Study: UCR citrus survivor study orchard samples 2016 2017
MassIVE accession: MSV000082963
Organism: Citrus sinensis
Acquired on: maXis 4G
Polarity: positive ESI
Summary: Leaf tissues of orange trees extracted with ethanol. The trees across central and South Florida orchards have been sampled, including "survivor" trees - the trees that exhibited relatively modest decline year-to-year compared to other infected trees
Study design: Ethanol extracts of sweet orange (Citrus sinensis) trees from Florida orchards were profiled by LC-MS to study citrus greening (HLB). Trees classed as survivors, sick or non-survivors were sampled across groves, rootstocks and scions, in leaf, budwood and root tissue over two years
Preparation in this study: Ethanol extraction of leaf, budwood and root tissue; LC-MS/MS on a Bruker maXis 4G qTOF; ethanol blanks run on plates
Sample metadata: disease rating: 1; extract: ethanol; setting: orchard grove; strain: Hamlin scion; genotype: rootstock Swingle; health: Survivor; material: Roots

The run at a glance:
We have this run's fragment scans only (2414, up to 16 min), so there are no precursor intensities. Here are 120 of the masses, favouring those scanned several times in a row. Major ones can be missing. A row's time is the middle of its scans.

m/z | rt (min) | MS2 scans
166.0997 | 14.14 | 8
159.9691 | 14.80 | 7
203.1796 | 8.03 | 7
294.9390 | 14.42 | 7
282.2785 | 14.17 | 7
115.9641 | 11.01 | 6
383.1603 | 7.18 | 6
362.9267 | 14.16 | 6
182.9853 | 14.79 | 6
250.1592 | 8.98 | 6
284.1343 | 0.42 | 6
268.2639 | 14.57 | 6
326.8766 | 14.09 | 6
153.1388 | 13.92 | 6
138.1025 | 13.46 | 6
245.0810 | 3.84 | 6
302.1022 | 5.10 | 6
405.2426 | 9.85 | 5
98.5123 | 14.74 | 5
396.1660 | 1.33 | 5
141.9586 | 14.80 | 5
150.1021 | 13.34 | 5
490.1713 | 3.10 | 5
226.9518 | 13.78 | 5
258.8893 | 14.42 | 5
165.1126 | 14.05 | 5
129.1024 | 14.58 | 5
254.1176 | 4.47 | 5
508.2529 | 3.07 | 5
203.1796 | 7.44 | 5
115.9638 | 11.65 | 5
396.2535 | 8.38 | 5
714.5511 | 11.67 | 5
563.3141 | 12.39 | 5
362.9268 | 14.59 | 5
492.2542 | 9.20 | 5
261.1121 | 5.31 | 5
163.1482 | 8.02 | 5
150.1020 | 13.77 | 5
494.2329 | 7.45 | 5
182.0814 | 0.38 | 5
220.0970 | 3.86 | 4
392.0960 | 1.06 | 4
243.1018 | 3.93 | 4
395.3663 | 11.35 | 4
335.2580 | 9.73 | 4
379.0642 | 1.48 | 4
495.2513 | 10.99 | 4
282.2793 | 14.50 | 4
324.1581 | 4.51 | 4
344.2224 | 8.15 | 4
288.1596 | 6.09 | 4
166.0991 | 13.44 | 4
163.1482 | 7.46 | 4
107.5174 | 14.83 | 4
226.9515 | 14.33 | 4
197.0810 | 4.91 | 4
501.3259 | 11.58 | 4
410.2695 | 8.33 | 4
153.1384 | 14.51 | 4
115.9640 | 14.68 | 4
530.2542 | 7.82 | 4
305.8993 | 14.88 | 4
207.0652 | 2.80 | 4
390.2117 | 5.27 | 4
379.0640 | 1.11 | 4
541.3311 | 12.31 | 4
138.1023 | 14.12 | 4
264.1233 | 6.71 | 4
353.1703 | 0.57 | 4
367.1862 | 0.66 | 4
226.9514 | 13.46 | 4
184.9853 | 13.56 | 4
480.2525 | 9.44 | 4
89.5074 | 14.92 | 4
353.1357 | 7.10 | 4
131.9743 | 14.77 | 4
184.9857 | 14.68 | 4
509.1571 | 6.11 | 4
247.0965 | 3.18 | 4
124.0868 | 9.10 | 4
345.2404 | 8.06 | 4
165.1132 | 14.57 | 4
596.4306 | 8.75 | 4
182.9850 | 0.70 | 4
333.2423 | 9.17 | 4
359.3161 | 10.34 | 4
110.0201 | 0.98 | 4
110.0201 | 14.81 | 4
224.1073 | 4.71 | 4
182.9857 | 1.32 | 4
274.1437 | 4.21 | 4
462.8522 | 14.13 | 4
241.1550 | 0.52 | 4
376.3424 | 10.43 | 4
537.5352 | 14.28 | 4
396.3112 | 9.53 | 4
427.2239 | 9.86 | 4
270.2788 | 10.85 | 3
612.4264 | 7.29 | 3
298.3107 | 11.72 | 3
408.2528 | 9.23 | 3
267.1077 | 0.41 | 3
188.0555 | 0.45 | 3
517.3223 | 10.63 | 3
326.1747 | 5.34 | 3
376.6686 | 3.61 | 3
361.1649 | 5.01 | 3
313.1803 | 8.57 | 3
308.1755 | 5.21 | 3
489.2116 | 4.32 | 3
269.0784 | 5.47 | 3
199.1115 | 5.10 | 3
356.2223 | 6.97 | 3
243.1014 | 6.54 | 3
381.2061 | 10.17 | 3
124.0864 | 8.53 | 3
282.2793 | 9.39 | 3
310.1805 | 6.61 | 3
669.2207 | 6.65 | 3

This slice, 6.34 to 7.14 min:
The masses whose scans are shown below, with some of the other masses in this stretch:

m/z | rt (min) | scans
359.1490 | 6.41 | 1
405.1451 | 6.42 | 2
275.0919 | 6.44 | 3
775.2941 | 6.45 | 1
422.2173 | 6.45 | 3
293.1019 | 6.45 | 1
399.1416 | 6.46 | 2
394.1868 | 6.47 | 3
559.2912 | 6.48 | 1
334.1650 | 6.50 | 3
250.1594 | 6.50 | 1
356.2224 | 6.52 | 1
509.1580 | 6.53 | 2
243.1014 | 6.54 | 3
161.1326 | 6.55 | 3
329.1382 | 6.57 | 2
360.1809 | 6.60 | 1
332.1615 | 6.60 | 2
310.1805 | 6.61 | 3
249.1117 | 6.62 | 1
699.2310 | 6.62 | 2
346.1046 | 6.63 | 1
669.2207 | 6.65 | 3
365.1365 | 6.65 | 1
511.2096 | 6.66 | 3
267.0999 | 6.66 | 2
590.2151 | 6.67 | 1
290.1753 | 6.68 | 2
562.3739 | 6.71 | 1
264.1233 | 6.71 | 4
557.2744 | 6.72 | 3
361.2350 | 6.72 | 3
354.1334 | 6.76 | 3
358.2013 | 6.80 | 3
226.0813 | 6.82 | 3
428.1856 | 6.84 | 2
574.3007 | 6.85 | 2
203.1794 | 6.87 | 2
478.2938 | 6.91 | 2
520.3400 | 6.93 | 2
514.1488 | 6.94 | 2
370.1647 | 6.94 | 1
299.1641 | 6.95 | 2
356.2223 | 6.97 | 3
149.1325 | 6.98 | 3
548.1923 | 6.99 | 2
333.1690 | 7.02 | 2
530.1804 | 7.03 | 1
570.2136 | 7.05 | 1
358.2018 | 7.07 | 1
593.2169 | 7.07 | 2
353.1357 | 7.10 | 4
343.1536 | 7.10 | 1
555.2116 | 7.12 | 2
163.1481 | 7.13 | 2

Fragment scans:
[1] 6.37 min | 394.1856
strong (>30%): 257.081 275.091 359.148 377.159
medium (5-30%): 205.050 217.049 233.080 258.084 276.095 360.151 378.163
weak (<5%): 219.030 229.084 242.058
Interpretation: Neutral losses: NH3 to 377.159, H2O + NH3 to 359.148. C20H28NO7+; most likely C20H24O7 as [M+NH4]+. No structure assigned.

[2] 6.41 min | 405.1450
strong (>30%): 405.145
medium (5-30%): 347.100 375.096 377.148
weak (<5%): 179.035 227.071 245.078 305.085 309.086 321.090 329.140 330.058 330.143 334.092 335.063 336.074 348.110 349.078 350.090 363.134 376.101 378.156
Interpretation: Neutral losses: C2H2O to 363.134. Tentative composition C23H21N2O5+. A better scan would help confirm this.

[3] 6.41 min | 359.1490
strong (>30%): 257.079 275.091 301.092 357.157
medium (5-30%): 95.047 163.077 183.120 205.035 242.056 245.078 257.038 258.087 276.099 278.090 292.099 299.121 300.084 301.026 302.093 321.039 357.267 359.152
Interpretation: Appears at about the same time as scan 1, and together they fit one molecule, C20H24O7, as [M+NH4]+ there and [M+H-H2O]+ here. So this ion is probably C20H23O6+.

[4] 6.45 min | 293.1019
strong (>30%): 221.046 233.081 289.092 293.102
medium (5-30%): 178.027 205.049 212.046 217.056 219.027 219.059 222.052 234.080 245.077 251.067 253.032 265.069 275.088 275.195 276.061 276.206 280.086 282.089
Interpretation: Neutral losses: C2H4O2 to 233.081. The ion is C15H17O6+.

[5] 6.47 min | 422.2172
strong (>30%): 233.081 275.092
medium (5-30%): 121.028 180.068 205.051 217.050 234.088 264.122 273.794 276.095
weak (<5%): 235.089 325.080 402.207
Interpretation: Tentative composition C22H32NO7+.

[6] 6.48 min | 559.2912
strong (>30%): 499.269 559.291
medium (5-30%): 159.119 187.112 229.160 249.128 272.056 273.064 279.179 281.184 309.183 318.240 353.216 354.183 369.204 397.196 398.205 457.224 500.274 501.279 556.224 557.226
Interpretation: Neutral losses: C2H4O2 to 499.269. No confident formula. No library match.

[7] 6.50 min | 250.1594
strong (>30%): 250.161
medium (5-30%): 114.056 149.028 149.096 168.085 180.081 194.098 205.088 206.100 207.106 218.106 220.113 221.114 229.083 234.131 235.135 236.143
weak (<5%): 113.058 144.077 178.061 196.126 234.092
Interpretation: Neutral losses: C4H8 to 194.098. No confident formula. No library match.

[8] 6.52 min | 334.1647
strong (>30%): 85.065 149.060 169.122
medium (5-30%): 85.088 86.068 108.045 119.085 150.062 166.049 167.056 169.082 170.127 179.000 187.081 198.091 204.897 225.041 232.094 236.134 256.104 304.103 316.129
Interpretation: Tentative composition C18H24NO5+.

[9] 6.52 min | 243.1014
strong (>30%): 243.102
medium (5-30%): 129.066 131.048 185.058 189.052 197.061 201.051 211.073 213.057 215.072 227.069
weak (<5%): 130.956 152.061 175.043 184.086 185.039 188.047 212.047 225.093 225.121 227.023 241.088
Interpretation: The ion is C15H15O3+.

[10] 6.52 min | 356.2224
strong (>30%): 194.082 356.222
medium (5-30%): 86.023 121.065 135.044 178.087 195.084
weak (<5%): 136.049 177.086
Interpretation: Tentative composition C22H30NO3+.

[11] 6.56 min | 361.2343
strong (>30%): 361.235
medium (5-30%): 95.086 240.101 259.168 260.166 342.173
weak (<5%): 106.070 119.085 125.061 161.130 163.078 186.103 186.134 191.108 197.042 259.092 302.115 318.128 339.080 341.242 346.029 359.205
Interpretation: Tentative composition C20H34NaO4+. A better scan would help confirm this.

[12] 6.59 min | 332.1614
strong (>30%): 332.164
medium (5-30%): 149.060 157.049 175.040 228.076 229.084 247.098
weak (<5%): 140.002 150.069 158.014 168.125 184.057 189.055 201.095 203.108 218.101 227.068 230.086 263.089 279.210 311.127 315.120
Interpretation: Tentative composition C20H23NNaO2+. Another ion of the same compound would help confirm this.

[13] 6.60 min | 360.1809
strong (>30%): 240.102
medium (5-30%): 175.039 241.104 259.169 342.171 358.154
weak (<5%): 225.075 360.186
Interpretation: Neutral losses: H2O to 342.171. C20H26NO5+; most likely C20H25NO5 as [M+H]+. No structure assigned.
Structure candidates for C20H25NO5 [M+H]+, most likely first: CCOC(=O)C1=C(C)NC(C)=C(C(=O)OCC)C1c1cccc(OC)c1 (18%); COC1=CCC23CCN(C)C24CC(OC14O)c1ccc(OC)c(OC)c13 (7%); not listed (75%)

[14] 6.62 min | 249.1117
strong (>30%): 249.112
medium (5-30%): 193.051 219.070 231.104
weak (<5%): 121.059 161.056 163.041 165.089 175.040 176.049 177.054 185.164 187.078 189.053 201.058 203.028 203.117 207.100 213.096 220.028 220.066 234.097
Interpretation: Neutral losses: C2H2O to 207.100. The ion is C14H17O4+. A better scan would help confirm this.

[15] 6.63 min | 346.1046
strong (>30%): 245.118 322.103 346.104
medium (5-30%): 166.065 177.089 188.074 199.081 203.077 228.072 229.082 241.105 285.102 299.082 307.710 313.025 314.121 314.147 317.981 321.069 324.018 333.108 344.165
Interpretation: The ion is C19H17NNaO4+. Another ion of the same compound would help confirm this.

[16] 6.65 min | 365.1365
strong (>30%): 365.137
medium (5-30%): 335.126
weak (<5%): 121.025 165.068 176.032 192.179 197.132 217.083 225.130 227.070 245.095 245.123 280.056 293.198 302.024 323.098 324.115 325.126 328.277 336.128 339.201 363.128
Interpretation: Neutral losses: CH2O to 335.126. Tentative composition C20H22NaO5+. Another ion of the same compound would help confirm this.

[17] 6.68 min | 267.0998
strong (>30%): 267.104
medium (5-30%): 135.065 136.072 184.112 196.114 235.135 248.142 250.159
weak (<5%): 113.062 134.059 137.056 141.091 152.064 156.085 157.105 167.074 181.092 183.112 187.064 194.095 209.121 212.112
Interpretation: Fragments with one fitting formula: 141.091 C8H13O2+, 135.065 C5H11O4+. No confident formula. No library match.

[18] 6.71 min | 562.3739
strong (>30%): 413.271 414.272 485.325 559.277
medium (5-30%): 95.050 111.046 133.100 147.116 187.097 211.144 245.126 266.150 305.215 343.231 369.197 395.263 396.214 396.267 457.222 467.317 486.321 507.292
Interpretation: The ion is C32H52NO7+.

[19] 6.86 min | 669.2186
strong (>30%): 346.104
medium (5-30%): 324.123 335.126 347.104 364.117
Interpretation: The ion is C38H34N2NaO8+.

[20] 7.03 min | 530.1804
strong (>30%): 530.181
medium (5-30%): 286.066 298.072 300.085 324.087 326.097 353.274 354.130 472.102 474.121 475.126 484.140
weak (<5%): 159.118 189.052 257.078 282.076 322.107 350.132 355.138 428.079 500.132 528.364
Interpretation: Tentative composition C30H28NO8+. Another ion of the same compound would help confirm this.

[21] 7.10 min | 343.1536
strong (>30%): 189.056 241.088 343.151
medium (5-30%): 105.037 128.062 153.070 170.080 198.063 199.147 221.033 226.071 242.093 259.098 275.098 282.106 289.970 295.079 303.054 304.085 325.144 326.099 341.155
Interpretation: Neutral losses: H2O to 325.144. Tentative composition C20H23O5+. A better scan would help confirm this.

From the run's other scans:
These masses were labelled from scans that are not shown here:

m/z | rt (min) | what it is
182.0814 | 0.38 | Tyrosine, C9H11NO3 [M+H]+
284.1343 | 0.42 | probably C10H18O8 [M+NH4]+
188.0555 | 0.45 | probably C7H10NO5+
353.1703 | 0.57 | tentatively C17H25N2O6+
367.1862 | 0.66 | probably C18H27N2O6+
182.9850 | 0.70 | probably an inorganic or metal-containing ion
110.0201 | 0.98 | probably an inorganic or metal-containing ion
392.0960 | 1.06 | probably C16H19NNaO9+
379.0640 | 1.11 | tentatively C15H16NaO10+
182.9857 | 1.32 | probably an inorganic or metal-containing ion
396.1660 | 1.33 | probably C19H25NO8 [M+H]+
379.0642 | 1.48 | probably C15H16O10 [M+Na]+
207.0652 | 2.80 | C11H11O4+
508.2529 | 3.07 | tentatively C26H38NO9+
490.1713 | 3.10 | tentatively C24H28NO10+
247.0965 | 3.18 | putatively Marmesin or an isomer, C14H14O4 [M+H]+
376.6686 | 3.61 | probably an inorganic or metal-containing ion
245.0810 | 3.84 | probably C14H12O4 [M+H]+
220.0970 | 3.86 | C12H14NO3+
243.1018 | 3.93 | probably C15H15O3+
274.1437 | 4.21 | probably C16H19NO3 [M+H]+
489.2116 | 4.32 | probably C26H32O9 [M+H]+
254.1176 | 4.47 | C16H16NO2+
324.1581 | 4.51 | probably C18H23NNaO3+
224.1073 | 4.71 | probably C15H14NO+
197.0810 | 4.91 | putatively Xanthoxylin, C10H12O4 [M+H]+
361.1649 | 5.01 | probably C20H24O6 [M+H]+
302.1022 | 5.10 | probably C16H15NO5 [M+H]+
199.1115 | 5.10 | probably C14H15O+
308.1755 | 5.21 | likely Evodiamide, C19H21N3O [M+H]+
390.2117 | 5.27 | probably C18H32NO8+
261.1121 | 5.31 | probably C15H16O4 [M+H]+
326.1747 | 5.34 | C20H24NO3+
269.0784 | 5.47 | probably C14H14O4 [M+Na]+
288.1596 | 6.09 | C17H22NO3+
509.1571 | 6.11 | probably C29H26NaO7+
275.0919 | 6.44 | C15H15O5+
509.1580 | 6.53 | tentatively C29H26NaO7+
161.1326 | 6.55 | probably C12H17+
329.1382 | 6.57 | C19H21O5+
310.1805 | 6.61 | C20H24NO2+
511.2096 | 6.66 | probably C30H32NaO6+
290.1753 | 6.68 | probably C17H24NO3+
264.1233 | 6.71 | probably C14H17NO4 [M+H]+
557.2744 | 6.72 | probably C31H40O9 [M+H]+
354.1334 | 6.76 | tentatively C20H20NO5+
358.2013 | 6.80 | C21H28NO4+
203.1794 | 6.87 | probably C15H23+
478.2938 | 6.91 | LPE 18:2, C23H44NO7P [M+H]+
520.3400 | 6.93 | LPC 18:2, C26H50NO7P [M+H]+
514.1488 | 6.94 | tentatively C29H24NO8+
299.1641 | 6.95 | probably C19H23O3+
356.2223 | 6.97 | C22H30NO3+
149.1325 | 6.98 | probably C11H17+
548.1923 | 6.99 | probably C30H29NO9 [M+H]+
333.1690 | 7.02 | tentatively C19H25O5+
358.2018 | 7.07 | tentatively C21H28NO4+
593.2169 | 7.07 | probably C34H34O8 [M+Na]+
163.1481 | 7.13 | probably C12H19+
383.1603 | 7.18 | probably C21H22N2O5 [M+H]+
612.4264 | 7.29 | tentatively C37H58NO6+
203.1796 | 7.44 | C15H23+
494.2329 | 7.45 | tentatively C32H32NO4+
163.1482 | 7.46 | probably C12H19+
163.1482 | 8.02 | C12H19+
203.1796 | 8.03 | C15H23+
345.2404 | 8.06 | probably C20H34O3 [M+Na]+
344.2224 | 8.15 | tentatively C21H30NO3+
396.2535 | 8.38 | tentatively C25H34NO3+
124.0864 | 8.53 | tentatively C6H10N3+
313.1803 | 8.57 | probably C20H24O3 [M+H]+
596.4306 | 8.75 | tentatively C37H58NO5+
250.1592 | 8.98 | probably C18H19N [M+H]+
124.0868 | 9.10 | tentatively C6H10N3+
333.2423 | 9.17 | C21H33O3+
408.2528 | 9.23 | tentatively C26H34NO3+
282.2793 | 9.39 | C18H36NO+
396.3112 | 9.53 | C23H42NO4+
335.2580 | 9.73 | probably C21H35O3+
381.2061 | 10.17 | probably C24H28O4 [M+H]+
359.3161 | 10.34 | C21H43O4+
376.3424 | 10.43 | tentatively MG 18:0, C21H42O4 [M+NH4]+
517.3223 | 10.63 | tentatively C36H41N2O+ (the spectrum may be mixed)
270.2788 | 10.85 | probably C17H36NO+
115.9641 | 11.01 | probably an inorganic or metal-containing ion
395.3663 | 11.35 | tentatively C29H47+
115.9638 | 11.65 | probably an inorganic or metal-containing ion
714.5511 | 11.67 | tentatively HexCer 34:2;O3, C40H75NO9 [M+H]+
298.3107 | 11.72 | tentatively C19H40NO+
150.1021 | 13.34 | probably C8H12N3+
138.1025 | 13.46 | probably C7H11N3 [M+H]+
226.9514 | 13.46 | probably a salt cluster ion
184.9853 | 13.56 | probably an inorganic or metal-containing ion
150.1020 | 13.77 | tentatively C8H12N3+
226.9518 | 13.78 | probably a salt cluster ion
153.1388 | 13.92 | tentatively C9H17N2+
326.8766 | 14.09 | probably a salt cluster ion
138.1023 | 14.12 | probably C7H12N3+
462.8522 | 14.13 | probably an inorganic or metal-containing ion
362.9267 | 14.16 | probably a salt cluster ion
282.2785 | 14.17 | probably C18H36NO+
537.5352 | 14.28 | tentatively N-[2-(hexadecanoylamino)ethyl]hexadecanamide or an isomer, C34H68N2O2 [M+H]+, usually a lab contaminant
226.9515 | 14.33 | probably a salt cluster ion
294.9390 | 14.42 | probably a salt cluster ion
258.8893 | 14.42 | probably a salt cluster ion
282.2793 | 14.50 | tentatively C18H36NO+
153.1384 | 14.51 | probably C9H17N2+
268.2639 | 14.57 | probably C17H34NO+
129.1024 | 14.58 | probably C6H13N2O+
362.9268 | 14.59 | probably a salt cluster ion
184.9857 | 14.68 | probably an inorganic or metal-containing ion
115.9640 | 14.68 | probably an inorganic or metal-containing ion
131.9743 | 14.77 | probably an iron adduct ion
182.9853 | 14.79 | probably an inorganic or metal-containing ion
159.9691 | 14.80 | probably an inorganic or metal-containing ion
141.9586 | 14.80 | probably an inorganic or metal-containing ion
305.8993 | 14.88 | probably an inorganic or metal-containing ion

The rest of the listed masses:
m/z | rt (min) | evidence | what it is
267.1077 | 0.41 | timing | probably [M+H]+ of the molecule that gives 284.1343 (C10H18O8)
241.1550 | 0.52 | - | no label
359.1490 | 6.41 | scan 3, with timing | probably [M+H-H2O]+ of the molecule that gives 394.1868 (C20H24O7)
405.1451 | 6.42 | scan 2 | tentatively C23H21N2O5+
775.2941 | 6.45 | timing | probably [2M+Na]+ of the molecule that gives 394.1868 (C20H24O7)
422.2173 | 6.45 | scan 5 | tentatively C22H32NO7+
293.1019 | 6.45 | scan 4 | probably C15H17O6+
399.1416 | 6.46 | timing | probably [M+Na]+ of the molecule that gives 394.1868 (C20H24O7)
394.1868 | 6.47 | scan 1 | probably C20H24O7 [M+NH4]+
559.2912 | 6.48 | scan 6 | no label
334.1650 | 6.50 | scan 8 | tentatively C18H24NO5+
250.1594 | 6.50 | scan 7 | no label
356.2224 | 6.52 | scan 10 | tentatively C22H30NO3+
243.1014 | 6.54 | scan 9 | probably C15H15O3+
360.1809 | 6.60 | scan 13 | probably C20H25NO5 [M+H]+
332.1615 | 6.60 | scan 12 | tentatively C20H23NNaO2+
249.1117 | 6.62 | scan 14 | probably C14H17O4+
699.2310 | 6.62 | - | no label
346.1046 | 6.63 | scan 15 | probably C19H17NNaO4+
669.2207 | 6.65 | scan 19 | C38H34N2NaO8+
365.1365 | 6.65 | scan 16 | tentatively C20H22NaO5+
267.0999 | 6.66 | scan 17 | no label
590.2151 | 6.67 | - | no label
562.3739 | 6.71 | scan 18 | C32H52NO7+
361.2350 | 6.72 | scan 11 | tentatively C20H34NaO4+
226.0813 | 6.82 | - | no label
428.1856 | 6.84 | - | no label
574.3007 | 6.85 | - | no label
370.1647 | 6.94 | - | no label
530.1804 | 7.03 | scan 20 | tentatively C30H28NO8+
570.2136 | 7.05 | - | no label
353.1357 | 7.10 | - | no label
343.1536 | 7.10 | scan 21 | tentatively C20H23O5+
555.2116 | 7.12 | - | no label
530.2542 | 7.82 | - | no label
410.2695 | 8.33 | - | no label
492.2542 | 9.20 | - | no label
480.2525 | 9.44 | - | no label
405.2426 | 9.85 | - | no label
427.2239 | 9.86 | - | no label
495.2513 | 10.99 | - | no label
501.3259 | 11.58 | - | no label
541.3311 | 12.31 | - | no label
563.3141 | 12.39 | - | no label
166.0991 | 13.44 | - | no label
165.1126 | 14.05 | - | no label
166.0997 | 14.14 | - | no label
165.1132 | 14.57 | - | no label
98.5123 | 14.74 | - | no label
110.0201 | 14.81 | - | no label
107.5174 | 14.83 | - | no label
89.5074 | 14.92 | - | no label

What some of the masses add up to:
- At 0.42 min, 2 masses probably come from one molecule, C10H18O8: 284.1343 [M+NH4]+ and 267.1077 [M+H]+.
- At 6.47 min, 4 masses probably come from one molecule, C20H24O7: 394.1868 [M+NH4]+, 399.1416 [M+Na]+, 359.1490 [M+H-H2O]+ and 775.2941 [2M+Na]+.